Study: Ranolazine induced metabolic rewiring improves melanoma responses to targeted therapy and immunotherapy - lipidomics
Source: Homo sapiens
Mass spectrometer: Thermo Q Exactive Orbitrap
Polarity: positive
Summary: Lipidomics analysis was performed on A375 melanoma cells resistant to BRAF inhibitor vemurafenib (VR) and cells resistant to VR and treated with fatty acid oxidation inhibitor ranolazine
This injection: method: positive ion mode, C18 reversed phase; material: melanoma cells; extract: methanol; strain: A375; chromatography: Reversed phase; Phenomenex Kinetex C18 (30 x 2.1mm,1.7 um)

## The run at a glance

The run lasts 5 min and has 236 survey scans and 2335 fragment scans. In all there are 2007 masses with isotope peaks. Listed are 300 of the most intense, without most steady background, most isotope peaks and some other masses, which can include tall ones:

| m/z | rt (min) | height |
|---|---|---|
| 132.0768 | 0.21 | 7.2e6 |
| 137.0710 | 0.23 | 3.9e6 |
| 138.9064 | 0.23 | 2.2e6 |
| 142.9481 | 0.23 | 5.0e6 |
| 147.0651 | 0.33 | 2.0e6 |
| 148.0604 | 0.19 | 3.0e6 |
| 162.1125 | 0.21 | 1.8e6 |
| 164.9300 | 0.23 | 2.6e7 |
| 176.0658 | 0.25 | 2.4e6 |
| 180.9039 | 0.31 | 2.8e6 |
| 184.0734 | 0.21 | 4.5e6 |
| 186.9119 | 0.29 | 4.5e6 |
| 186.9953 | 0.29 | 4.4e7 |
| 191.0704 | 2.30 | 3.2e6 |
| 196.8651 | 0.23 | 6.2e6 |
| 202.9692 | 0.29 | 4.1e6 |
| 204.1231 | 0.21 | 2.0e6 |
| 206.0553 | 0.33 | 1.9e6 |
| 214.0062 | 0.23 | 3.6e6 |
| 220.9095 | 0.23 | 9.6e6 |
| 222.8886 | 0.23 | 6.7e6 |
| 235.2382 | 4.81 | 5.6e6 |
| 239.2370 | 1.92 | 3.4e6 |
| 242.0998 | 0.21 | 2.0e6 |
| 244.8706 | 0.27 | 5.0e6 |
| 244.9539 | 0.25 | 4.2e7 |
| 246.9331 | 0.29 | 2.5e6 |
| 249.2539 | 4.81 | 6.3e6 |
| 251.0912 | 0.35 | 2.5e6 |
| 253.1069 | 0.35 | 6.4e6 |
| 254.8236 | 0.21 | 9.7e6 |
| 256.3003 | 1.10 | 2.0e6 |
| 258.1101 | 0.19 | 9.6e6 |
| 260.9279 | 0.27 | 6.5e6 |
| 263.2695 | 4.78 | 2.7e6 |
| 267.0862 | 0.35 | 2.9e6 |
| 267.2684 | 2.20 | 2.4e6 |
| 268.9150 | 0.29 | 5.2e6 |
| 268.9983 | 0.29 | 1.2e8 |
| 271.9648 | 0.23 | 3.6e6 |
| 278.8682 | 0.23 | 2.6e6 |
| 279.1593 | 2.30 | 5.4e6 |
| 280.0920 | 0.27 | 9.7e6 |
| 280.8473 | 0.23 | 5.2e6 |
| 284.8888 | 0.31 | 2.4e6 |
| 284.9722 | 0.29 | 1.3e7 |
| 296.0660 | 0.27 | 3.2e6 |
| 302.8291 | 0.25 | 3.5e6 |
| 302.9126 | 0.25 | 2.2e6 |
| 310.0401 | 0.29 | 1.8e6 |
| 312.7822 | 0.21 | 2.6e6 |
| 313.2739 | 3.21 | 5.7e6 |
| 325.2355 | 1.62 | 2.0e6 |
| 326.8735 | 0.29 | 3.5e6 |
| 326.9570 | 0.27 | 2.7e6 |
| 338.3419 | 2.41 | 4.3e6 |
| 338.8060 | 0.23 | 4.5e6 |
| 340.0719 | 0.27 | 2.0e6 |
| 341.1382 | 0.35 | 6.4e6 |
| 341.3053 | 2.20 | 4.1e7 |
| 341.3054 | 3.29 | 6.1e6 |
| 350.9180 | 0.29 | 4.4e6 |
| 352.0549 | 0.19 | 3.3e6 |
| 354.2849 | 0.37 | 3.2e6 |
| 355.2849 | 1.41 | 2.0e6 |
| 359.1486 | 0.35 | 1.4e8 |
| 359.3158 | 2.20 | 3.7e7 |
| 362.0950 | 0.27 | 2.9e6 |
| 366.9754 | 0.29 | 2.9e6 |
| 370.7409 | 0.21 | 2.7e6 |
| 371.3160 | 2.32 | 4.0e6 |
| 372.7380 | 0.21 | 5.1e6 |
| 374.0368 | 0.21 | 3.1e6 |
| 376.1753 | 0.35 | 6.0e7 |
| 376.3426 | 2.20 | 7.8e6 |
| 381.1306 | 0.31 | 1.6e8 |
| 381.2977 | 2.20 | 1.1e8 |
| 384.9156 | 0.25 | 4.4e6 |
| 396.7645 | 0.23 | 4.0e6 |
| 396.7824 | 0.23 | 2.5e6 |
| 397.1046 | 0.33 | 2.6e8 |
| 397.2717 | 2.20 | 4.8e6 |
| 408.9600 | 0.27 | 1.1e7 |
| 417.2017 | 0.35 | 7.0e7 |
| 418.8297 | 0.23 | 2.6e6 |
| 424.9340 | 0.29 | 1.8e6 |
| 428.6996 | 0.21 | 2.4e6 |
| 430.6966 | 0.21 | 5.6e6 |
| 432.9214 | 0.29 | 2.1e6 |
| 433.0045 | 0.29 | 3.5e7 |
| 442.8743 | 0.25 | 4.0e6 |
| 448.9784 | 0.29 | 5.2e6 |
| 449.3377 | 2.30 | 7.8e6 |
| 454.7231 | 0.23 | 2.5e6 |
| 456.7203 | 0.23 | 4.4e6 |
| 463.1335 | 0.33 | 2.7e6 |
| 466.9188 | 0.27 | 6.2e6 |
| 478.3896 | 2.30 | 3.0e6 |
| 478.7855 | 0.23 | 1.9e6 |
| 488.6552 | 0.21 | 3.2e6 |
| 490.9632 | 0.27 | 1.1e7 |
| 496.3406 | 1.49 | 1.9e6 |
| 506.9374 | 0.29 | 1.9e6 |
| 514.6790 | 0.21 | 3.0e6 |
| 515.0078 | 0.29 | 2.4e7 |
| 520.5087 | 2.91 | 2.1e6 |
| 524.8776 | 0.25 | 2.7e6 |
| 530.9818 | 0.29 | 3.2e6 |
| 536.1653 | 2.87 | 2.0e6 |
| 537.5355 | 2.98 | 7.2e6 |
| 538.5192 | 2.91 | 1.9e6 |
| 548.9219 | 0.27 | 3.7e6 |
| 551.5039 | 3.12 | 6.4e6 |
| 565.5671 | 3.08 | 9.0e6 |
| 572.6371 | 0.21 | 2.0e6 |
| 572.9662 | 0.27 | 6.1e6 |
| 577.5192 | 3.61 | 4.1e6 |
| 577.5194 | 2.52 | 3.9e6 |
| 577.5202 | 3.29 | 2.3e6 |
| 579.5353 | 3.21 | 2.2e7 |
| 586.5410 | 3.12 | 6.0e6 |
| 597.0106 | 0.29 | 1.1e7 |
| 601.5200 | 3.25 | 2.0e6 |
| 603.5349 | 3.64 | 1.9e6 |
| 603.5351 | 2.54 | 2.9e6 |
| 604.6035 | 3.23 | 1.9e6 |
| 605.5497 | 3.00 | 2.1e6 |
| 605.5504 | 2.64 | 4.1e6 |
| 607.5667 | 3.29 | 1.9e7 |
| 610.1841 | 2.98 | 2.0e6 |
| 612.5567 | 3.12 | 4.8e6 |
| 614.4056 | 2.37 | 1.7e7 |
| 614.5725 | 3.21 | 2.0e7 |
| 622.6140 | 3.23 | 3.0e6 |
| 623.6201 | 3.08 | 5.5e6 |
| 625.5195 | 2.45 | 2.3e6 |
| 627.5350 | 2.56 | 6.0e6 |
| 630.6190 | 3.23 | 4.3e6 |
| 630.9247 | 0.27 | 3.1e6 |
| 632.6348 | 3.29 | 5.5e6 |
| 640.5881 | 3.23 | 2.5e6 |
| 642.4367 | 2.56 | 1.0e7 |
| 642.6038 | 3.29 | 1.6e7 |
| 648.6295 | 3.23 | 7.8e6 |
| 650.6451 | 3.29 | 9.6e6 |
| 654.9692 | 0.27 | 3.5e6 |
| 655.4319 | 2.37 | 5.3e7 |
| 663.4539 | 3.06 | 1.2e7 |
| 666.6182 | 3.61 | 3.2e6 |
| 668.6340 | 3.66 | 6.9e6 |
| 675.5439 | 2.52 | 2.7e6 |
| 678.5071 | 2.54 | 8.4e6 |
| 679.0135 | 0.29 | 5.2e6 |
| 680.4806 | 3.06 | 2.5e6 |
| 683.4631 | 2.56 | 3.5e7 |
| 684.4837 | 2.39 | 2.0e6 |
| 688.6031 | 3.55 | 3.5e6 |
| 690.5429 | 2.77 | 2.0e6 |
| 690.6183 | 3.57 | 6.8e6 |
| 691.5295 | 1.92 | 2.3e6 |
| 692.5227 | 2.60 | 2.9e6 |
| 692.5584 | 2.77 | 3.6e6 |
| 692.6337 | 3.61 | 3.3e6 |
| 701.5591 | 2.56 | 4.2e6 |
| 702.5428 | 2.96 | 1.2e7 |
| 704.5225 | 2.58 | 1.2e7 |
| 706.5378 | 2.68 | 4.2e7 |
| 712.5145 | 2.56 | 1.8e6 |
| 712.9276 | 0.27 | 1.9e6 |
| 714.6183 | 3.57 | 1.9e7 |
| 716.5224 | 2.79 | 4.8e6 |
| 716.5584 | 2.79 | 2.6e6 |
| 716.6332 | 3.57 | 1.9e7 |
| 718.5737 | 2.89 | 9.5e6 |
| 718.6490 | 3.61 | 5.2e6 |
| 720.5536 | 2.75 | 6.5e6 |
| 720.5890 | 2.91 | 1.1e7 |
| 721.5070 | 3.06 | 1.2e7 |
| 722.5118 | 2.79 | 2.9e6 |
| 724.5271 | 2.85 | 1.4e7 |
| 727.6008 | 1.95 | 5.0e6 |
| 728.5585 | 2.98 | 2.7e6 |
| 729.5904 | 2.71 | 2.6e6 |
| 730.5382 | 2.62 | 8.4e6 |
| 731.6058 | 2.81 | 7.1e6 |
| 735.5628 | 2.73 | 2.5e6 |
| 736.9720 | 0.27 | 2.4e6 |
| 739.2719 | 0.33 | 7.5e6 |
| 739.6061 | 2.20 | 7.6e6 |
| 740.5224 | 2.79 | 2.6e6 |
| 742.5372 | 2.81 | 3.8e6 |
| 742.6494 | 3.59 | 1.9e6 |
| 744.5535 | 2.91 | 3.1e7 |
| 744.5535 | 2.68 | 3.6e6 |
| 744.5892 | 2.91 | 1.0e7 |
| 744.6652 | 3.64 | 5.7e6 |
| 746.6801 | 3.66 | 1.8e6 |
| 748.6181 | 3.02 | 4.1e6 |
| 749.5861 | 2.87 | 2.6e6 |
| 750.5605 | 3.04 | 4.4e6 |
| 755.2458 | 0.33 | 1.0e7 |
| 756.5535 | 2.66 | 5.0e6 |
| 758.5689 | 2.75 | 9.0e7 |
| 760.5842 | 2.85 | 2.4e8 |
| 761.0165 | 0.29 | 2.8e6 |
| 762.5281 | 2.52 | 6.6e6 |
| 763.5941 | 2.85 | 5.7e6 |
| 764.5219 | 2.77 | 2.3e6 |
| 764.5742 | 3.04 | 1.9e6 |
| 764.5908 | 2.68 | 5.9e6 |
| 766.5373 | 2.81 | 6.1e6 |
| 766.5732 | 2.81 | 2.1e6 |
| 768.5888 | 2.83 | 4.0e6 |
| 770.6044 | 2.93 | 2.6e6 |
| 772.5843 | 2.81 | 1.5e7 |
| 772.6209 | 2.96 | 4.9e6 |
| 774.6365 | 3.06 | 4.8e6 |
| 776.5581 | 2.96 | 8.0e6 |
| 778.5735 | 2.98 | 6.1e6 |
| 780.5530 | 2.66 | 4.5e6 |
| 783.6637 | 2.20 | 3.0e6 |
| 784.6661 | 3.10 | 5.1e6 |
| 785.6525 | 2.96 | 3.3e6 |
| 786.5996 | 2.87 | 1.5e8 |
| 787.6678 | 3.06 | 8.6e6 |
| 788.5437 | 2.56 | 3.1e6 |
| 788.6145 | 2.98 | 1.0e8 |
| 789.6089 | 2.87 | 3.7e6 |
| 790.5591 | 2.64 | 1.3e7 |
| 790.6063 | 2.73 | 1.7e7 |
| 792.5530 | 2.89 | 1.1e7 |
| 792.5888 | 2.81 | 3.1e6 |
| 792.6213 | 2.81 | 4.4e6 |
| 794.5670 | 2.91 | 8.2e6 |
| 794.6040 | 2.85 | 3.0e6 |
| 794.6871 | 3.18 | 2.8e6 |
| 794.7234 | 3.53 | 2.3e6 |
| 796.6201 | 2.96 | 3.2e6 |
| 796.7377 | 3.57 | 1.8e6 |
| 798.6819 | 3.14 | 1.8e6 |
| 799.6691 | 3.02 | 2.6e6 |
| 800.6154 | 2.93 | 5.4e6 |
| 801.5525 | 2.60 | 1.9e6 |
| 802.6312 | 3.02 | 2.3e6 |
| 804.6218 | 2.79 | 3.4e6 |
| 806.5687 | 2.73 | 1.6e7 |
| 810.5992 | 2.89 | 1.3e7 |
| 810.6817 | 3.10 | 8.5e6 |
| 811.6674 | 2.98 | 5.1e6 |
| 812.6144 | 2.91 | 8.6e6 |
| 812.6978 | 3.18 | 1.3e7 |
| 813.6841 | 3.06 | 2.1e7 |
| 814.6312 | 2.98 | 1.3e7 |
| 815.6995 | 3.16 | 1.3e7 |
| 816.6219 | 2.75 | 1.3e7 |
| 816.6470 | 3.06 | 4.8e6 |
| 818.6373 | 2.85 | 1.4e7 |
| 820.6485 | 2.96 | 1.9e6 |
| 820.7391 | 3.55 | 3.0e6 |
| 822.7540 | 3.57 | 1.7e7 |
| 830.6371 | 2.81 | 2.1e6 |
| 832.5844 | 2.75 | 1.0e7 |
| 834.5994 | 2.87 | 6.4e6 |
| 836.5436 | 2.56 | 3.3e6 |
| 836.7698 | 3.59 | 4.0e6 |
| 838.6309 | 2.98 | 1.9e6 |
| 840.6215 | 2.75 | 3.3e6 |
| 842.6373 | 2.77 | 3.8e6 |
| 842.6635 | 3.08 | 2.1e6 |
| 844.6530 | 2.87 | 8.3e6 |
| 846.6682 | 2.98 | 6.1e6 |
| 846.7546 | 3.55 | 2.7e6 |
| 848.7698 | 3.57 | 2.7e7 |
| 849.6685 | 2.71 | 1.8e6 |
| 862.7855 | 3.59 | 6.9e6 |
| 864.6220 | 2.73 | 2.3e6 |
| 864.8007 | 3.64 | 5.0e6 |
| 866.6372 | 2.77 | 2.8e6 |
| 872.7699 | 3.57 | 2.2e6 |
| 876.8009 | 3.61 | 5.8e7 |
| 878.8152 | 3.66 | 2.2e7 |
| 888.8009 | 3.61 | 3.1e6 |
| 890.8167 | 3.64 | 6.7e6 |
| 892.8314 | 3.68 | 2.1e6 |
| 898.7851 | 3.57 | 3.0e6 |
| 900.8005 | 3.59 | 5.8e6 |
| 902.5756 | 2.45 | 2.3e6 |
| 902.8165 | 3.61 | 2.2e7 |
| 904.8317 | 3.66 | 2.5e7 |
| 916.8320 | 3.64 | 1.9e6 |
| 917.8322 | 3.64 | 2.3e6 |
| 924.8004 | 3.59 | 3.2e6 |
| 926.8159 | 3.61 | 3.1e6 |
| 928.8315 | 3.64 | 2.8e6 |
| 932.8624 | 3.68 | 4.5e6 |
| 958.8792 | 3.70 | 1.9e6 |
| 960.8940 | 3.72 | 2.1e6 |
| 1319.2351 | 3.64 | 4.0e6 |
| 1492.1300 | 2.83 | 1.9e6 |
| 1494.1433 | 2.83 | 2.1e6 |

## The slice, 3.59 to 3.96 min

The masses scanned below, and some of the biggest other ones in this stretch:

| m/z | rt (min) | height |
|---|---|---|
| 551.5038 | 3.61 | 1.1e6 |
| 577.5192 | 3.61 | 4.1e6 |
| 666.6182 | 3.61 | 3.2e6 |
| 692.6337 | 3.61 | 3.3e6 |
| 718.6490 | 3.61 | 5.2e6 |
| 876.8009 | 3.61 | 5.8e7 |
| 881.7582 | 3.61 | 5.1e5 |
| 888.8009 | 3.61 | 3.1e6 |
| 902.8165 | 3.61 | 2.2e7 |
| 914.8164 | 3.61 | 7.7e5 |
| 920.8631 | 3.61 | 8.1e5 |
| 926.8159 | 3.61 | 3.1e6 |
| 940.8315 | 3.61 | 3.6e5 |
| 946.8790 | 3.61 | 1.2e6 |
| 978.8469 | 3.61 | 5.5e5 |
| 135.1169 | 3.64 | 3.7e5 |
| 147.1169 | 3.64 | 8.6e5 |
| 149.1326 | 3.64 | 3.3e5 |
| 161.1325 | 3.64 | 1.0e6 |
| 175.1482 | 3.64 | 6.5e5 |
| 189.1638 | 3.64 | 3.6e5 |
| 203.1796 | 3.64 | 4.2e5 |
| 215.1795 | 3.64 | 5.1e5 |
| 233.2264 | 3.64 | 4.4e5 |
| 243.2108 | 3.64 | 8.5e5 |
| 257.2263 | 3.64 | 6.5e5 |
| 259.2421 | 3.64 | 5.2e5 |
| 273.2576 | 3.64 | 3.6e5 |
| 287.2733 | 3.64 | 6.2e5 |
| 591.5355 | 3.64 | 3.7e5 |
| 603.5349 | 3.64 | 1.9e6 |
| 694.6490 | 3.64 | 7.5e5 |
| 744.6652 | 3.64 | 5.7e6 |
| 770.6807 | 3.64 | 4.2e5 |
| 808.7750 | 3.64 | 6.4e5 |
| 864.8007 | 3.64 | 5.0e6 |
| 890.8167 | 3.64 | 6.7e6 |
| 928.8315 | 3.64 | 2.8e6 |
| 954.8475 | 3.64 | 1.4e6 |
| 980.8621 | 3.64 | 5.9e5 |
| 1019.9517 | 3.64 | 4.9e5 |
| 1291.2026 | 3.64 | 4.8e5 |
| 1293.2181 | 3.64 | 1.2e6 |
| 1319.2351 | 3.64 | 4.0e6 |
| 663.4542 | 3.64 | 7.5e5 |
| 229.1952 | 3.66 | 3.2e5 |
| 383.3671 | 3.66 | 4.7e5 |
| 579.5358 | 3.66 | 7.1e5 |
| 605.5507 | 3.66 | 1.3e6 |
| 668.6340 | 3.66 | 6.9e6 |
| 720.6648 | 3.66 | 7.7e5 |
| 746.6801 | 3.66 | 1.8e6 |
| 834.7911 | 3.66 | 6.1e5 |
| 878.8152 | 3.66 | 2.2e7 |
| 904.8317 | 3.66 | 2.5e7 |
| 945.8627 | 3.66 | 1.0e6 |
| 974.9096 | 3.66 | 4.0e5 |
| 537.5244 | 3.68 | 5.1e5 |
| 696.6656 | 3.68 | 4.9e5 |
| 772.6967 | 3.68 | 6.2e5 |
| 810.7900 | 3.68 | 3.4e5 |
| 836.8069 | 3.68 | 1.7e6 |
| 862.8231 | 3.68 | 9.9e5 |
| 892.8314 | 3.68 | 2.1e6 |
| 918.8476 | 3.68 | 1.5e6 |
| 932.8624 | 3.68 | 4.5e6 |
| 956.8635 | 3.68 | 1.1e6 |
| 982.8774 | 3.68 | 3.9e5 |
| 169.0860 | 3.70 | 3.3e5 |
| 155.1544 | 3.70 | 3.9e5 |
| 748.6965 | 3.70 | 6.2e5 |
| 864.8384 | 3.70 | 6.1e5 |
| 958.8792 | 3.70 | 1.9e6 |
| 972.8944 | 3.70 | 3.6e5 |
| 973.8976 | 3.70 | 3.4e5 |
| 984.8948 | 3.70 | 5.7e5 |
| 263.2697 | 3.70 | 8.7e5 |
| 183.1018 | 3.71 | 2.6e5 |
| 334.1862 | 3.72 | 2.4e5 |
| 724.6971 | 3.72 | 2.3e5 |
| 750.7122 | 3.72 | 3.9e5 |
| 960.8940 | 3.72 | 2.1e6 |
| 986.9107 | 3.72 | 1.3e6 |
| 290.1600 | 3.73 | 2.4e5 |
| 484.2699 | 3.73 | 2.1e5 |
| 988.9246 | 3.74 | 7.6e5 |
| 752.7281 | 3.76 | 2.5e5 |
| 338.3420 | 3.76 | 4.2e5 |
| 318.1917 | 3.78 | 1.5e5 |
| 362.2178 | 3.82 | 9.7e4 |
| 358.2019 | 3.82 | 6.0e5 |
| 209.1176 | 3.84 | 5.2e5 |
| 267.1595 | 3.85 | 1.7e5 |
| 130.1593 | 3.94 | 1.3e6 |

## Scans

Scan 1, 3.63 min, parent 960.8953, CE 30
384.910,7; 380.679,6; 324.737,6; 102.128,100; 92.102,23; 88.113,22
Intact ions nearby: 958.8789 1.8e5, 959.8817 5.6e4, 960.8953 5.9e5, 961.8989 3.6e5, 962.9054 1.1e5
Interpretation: Ion formula probably C61H118NO6+. Confidence 0.82.

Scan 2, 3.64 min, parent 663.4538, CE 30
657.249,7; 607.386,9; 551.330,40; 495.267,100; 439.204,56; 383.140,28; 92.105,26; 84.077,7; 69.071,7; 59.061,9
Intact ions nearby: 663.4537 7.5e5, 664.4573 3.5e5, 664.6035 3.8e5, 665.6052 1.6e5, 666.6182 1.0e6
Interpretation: Ion formula C42H64O4P+; adduct and structure open.

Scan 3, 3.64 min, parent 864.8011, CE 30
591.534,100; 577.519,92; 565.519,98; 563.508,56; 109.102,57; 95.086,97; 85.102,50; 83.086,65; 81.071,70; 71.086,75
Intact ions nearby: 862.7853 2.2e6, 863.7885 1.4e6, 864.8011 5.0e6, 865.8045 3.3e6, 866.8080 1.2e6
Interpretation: triacylglycerol; TG 51:1; C54H102O6; [M+NH4]+. Only the total of carbons and double bonds is known.

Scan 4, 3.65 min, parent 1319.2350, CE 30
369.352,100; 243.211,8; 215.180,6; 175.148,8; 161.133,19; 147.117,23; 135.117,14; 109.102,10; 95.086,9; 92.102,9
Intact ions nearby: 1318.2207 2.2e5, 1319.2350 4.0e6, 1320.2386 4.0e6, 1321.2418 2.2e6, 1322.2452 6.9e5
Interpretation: Ion formula C90H160NO4+; adduct and structure open. This ion alone may not settle the call.

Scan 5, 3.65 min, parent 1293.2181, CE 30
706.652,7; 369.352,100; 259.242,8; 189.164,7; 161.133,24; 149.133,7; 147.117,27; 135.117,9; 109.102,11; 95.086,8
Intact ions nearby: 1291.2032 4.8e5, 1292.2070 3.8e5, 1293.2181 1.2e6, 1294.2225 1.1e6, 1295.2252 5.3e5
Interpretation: Low-mass fragments fit 149.133 C11H17+, 147.117 C11H15+, 135.117 C10H15+, 109.102 C8H13+, 95.086 C7H11+. Formula: undetermined. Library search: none.

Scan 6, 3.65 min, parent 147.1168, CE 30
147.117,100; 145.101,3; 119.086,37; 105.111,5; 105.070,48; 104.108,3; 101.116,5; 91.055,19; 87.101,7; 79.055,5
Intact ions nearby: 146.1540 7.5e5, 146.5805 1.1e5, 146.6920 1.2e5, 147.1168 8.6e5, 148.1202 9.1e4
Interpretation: Comes out with scan 4, whose fragments include this mass, so it may be a piece formed before the scan. From this scan alone: Ion formula C11H15+; adduct and structure open. Confidence 1.00.

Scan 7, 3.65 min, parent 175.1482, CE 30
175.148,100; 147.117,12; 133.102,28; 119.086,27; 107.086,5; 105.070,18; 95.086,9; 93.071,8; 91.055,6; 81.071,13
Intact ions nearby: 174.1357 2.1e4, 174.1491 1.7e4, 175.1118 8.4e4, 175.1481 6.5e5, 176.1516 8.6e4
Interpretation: Assigned ions: 133.102 C10H13+, 119.086 C9H11+, 105.070 C8H9+. Ion formula C13H19+; adduct and structure open. Confidence 1.00.

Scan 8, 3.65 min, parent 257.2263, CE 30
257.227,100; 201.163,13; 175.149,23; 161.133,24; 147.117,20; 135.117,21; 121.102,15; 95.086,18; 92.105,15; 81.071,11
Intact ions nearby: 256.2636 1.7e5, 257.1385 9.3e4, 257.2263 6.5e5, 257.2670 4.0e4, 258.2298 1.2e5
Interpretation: Assigned ions: 175.149 C13H19+, 161.133 C12H17+, 147.117 C11H15+, 135.117 C10H15+, 121.102 C9H13+, 95.086 C7H11+. Ion formula C19H29+; adduct and structure open. Confidence 1.00.
Chance of each structure: Androstane-3,17-diol, CC12CCC3C(CCC4CC(O)CCC43C)C1CCC2O as [M+H-2H2O]+: 0.16; CC12CCCC1C1CC=C3CC(O)CCC3(C)C1CC2 as [M+H-H2O]+: 0.09; CC12CCCC=C1CCC1C2CCC2(C)C(O)CCC12 as [M+H-H2O]+: 0.09; something else: 0.66

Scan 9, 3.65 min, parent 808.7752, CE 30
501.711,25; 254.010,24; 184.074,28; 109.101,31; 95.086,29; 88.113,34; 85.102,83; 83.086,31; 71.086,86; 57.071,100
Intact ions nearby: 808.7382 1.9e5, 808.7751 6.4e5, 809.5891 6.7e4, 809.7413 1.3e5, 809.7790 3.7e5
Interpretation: Peaks explained: 85.102 C6H13+, 83.086 C6H11+, 71.086 C5H11+, 57.071 C4H9+. Ion formula probably C51H102NO5+. Confidence 0.81.

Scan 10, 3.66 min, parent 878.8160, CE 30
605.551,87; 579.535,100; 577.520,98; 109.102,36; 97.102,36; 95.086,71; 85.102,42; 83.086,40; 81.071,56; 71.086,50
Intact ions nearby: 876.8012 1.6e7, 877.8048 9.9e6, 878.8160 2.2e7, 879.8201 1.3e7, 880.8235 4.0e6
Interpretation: [M+NH4]+ of TG 52:1, C55H104O6 (rule-based lipid annotation).

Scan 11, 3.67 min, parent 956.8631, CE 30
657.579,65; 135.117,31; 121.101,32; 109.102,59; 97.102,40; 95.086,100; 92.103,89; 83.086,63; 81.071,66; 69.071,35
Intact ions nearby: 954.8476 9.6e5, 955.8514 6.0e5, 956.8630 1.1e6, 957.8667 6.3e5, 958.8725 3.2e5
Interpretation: Ion formula probably C61H114NO6+.

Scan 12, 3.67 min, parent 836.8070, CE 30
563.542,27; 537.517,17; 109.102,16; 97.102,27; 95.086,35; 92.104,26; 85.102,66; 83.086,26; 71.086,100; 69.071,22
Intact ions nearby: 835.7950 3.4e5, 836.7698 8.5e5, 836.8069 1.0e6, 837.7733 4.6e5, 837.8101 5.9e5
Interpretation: Likely formula C53H102O5 ([M+NH4]+, ion C53H106NO5+). Confidence 0.86.

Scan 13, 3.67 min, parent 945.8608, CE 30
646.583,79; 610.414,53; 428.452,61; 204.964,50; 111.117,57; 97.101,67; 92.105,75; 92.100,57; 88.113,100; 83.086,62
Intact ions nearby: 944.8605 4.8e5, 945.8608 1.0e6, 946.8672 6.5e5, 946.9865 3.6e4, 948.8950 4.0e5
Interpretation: Ion formula C59H113N2O6+; adduct and structure open. This ion alone may not settle the call. Confidence 0.97.

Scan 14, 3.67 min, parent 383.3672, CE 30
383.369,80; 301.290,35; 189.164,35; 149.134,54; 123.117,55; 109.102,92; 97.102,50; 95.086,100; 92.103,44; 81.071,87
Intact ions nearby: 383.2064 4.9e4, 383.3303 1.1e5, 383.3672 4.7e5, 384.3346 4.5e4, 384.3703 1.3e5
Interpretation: Assigned ions: 123.117 C9H15+, 109.102 C8H13+, 95.086 C7H11+, 81.071 C6H9+. Ion formula probably C28H47+. Confidence 0.83.

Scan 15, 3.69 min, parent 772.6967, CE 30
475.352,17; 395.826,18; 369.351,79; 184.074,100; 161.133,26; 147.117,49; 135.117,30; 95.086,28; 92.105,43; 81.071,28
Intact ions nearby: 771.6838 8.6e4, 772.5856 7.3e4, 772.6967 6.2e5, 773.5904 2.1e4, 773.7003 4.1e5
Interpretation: Low-mass fragments fit 147.117 C11H15+, 135.117 C10H15+, 95.086 C7H11+, 81.071 C6H9+. Formula: undetermined. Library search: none.

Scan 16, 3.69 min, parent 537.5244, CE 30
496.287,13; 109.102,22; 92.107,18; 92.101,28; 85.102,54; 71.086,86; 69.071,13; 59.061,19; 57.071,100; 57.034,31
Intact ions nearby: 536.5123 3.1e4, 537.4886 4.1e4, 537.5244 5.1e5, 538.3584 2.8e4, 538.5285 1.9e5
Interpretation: Low-mass fragments fit 109.102 C8H13+, 85.102 C6H13+, 71.086 C5H11+, 57.071 C4H9+, 57.034 C3H5O+. Formula: undetermined. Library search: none.

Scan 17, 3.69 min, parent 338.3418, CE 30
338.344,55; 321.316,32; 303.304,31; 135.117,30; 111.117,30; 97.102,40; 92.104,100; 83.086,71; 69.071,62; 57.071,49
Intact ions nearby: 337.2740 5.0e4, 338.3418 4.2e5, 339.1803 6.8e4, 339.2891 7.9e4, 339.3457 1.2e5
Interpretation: Ion formula C22H44NO+; adduct and structure open. Confidence 0.99.

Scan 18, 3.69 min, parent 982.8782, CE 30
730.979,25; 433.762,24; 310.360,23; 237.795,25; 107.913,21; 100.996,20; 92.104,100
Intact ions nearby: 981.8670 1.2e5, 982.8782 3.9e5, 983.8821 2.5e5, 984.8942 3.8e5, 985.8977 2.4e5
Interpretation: Ion formula C63H116NO6+; adduct and structure open. This scan alone may not settle the call. Some main peaks are unassigned, so the spectrum may be mixed.

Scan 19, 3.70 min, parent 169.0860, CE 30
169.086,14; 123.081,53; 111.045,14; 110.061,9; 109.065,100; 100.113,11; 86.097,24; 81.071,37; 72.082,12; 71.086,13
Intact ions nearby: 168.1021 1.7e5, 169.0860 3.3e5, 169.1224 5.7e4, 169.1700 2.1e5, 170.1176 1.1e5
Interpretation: Losses from the precursor: CH2O2 to 123.081, C2H4O2 to 109.065. Low-mass fragments fit 111.045 C6H7O2+, 110.061 C6H8NO+, 109.065 C7H9O+, 81.071 C6H9+, 71.086 C5H11+. Formula: undetermined. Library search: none. The spectrum may be mixed.

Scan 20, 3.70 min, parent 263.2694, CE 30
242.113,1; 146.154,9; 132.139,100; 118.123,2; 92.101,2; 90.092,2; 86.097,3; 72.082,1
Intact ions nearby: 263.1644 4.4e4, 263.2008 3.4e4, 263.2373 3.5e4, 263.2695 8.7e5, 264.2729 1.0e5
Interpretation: Possibly a dimer of the ion at 132.139. Low-mass fragments fit 146.154 C8H20NO+, 132.139 C7H18NO+. Formula: undetermined. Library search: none.

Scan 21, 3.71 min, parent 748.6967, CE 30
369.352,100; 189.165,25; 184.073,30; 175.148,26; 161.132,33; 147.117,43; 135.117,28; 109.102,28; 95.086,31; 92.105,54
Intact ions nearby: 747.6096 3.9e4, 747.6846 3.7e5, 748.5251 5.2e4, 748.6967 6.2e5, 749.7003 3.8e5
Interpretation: Fragment formulas: 189.165 C14H21+, 175.148 C13H19+, 147.117 C11H15+, 135.117 C10H15+, 109.102 C8H13+, 95.086 C7H11+. Fragments are those of a cholesteryl ester. Mass fits CE 24:3, C51H86O2, as [M+NH4]+. Double-bond position and branching are not determined.

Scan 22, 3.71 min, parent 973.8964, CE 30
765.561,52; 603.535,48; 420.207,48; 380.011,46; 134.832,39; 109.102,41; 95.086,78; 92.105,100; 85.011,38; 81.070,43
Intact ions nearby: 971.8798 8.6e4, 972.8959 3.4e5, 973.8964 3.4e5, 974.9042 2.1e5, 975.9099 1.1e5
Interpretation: Ion formula probably C61H117N2O6+. This ion alone may not settle the call.

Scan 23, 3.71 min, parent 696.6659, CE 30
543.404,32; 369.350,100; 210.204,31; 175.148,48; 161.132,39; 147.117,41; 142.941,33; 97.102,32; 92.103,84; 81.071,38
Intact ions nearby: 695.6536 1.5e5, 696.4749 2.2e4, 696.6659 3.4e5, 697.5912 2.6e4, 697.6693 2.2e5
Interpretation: Ion formula C47H86NO2+; adduct and structure open.

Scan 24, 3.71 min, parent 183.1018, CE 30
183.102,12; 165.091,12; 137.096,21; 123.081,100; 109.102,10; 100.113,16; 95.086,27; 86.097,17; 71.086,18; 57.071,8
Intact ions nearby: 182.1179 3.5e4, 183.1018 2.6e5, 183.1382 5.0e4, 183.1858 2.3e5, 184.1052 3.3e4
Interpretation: Losses from the precursor: C2H4O2 to 123.081. Low-mass fragments fit 109.102 C8H13+, 95.086 C7H11+, 71.086 C5H11+, 57.071 C4H9+. Formula: undetermined. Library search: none. The spectrum may be mixed.

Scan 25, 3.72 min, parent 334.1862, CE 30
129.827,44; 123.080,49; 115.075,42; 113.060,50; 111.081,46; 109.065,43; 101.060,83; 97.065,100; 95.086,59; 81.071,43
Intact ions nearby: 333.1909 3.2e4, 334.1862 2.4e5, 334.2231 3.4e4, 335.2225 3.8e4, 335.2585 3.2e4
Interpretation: Assigned product ions: 101.060 C5H9O2+, 97.065 C6H9O+, 95.086 C7H11+. Likely formula C15H24O7 ([M+NH4]+, ion C15H28NO7+). Confidence 0.74.

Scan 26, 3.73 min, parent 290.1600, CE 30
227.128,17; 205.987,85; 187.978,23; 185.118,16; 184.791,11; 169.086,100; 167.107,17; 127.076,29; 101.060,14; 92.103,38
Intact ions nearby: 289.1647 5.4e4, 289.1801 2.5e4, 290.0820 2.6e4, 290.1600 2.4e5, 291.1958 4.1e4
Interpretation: Ion formula probably C13H24NO6+. The call may need more than this one scan.

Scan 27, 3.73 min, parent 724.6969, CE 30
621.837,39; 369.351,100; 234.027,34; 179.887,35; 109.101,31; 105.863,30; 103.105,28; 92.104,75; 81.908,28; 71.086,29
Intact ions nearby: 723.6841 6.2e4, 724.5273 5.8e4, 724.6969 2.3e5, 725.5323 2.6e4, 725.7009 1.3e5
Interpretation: Peaks explained: 109.101 C8H13+, 71.086 C5H11+. Ion formula probably C49H90NO2+. Some main peaks are unassigned, so the spectrum may be mixed.

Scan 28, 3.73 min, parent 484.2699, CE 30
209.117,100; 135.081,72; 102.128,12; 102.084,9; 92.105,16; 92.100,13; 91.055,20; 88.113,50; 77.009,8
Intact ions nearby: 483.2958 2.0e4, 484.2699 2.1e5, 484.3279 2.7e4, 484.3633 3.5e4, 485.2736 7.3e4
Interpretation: Ion formula probably C28H38NO6+. This ion alone may not settle the call. Confidence 0.88.

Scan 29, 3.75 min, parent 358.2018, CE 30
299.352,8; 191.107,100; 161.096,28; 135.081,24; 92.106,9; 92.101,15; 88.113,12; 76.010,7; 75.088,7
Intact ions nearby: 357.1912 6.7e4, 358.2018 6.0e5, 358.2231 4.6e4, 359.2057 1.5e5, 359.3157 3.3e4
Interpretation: Ion formula C21H28NO4+; adduct and structure open. This scan alone may not settle the call.

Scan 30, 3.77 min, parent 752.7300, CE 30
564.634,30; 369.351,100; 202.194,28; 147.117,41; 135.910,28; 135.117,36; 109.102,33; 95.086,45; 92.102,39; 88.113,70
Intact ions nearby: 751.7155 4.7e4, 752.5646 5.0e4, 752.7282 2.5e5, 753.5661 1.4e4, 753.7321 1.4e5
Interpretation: Peaks explained: 135.117 C10H15+, 109.102 C8H13+, 95.086 C7H11+. Ion formula probably C51H94NO2+.

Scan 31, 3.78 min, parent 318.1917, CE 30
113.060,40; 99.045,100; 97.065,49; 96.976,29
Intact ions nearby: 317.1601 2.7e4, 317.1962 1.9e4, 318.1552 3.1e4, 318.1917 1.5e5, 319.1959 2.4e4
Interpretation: Assigned ions: 113.060 C6H9O2+, 99.045 C5H7O2+, 97.065 C6H9O+. Likely formula C15H24O6 ([M+NH4]+, ion C15H28NO6+). Confidence 0.77.

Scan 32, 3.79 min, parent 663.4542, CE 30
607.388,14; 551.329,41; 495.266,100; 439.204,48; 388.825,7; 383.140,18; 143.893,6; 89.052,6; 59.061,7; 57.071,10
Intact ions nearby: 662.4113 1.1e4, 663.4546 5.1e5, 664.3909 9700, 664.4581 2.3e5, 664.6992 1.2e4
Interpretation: Ion formula C42H64O4P+; adduct and structure open. This scan alone may not settle the call.

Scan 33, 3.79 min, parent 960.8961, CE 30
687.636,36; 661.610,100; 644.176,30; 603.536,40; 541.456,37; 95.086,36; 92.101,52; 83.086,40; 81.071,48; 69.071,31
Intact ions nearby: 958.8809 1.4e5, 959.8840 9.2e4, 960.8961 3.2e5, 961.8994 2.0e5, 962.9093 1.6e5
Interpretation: Ion formula C61H118NO6+; adduct and structure open.

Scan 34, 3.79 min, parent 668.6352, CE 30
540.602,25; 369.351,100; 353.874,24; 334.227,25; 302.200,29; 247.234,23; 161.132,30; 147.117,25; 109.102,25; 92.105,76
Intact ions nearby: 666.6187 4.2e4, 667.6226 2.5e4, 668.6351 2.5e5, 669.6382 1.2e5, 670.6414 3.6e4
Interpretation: Fragments: 147.117 C11H15+, 109.102 C8H13+. Ion formula probably C45H82NO2+.

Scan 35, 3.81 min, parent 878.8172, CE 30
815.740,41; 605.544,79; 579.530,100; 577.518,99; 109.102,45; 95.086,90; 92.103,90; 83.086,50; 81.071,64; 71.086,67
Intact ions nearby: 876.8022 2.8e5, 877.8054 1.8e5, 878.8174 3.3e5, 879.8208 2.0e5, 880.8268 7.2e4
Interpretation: Peaks explained: 95.086 C7H11+, 71.086 C5H11+. Ion formula C55H108NO6+; adduct and structure open. Confidence 1.00. Class: Glycerolipids.

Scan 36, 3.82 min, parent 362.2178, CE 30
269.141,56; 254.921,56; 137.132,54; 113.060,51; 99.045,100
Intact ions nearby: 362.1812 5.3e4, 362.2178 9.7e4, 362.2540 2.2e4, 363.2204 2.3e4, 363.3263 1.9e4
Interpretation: Likely formula C17H28O7 ([M+NH4]+, ion C17H32NO7+). This scan alone may not settle the call. Confidence 0.76.
Chance of each structure for C17H28O7 [M+NH4]+: [6-oxo-6-(2-prop-2-enoyloxyethoxy)hexyl] 6-hydroxyhexanoate, C=CC(=O)OCCOC(=O)CCCCCOC(=O)CCCCCO: 0.38; something else: 0.62

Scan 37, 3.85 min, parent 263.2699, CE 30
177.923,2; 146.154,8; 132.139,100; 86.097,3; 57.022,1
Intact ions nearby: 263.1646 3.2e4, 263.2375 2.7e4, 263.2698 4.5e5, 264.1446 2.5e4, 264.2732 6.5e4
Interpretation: Possibly a dimer of the ion at 132.139. Low-mass fragments fit 146.154 C8H20NO+, 132.139 C7H18NO+. Formula: undetermined. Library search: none.

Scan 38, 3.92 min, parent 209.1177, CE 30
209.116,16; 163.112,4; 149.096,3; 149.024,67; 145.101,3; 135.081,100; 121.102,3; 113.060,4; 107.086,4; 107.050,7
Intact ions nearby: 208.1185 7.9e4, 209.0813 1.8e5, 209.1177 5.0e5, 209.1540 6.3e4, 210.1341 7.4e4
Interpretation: Fragment formulas: 135.081 C9H11O+, 107.086 C8H11+, 107.050 C7H7O+. Ion formula C12H17O3+; adduct and structure open. Possibly formed in the source. Confidence 0.99.

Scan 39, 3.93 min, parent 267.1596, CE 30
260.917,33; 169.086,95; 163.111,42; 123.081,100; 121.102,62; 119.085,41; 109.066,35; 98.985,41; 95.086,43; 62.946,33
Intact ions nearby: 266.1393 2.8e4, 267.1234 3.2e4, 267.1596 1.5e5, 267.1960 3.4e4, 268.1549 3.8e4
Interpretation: Ion formula C15H23O4+; adduct and structure open. Confidence 0.93.

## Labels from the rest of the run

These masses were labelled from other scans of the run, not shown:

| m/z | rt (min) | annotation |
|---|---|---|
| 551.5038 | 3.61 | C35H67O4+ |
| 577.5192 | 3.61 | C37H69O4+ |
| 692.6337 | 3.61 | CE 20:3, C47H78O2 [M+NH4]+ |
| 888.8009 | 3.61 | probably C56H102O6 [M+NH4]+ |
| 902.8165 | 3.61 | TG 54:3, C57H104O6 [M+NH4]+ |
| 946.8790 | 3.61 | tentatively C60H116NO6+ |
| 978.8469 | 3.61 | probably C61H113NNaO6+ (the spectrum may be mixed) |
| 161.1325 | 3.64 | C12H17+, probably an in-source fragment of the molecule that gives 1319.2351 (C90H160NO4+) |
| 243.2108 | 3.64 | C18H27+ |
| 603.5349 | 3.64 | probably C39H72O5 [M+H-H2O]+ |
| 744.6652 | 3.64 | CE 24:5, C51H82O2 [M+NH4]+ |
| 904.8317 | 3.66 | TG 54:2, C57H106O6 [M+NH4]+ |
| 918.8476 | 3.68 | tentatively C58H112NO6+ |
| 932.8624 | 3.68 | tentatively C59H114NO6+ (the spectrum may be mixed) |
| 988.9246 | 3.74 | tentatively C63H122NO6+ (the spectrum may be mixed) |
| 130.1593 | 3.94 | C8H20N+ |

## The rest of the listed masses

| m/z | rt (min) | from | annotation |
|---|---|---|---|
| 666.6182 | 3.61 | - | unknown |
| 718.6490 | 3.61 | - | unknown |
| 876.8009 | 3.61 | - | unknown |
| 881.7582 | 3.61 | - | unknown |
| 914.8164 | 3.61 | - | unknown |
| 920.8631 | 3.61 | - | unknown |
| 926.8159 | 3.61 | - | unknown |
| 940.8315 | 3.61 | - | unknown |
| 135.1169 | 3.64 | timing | probably an in-source fragment of the molecule that gives 1319.2351 (C90H160NO4+) |
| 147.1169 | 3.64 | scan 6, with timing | C11H15+, probably an in-source fragment of the molecule that gives 668.6340 (tentatively C45H82NO2+) |
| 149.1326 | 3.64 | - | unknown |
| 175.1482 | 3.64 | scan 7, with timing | C13H19+, probably an in-source fragment of the molecule that gives 257.2263 (C19H29+) |
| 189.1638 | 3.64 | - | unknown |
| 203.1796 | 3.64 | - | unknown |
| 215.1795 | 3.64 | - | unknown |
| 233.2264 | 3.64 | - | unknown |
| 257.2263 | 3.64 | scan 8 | C19H29+ |
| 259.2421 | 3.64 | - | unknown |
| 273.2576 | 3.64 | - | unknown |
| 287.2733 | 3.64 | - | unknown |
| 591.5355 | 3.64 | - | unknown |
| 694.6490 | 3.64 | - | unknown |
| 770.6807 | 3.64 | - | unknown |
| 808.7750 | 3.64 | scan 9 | tentatively C51H102NO5+ |
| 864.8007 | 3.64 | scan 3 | TG 51:1, C54H102O6 [M+NH4]+ |
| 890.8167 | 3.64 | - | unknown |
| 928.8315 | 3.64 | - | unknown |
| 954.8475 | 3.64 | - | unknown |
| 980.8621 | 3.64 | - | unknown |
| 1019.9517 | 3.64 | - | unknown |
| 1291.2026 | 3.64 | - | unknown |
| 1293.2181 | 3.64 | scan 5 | unknown |
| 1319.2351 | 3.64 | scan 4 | probably C90H160NO4+ |
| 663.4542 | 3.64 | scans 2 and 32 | probably C42H64O4P+ |
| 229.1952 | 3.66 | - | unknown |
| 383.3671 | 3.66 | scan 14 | tentatively C28H47+ |
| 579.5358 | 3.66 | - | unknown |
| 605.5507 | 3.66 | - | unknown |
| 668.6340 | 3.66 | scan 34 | tentatively C45H82NO2+ |
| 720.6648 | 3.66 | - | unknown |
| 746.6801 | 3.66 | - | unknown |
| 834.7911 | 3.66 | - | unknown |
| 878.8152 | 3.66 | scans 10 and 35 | TG 52:1, C55H104O6 [M+NH4]+ |
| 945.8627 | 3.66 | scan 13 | probably C59H113N2O6+ |
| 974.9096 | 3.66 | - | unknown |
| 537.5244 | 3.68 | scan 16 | unknown |
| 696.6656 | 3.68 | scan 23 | probably C47H86NO2+ |
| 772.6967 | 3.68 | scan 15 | unknown |
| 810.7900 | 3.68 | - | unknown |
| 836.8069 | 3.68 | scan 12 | probably C53H102O5 [M+NH4]+ |
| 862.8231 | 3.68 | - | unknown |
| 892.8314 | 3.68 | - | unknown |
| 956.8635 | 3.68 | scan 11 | tentatively C61H114NO6+ |
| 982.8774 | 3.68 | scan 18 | probably C63H116NO6+ (the spectrum may be mixed) |
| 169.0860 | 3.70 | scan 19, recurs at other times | unknown (perhaps background, or a peak's tail) |
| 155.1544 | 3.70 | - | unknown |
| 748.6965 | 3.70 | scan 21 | CE 24:3, C51H86O2 [M+NH4]+ |
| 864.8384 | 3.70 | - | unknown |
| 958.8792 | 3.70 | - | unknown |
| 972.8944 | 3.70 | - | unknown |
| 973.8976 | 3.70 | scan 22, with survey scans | probably an isotope peak of 972.8944, and not the ion that its scan alone suggests |
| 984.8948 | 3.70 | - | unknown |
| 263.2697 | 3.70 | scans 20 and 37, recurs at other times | unknown (perhaps background, or a peak's tail) |
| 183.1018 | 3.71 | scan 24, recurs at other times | unknown (perhaps background, or a peak's tail) |
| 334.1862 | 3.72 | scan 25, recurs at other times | probably C15H24O7 [M+NH4]+ (perhaps background, or a peak's tail) |
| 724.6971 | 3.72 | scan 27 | tentatively C49H90NO2+ (the spectrum may be mixed) |
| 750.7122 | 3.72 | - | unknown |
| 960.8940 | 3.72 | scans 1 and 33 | tentatively C61H118NO6+ |
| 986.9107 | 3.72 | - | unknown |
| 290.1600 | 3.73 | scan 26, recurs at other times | tentatively C13H24NO6+ (perhaps background, or a peak's tail) |
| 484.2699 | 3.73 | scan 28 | tentatively C28H38NO6+ |
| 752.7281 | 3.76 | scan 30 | tentatively C51H94NO2+ |
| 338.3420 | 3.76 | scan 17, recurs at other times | C22H44NO+ (perhaps background, or a peak's tail) |
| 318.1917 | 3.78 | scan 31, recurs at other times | probably C15H24O6 [M+NH4]+ (perhaps background, or a peak's tail) |
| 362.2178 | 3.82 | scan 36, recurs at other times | probably C17H28O7 [M+NH4]+ (perhaps background, or a peak's tail) |
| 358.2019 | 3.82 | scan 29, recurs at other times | probably C21H28NO4+ (perhaps background, or a peak's tail) |
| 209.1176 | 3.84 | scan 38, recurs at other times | C12H17O3+ (perhaps background, or a peak's tail) |
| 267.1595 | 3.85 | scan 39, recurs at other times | C15H23O4+ (perhaps background, or a peak's tail) |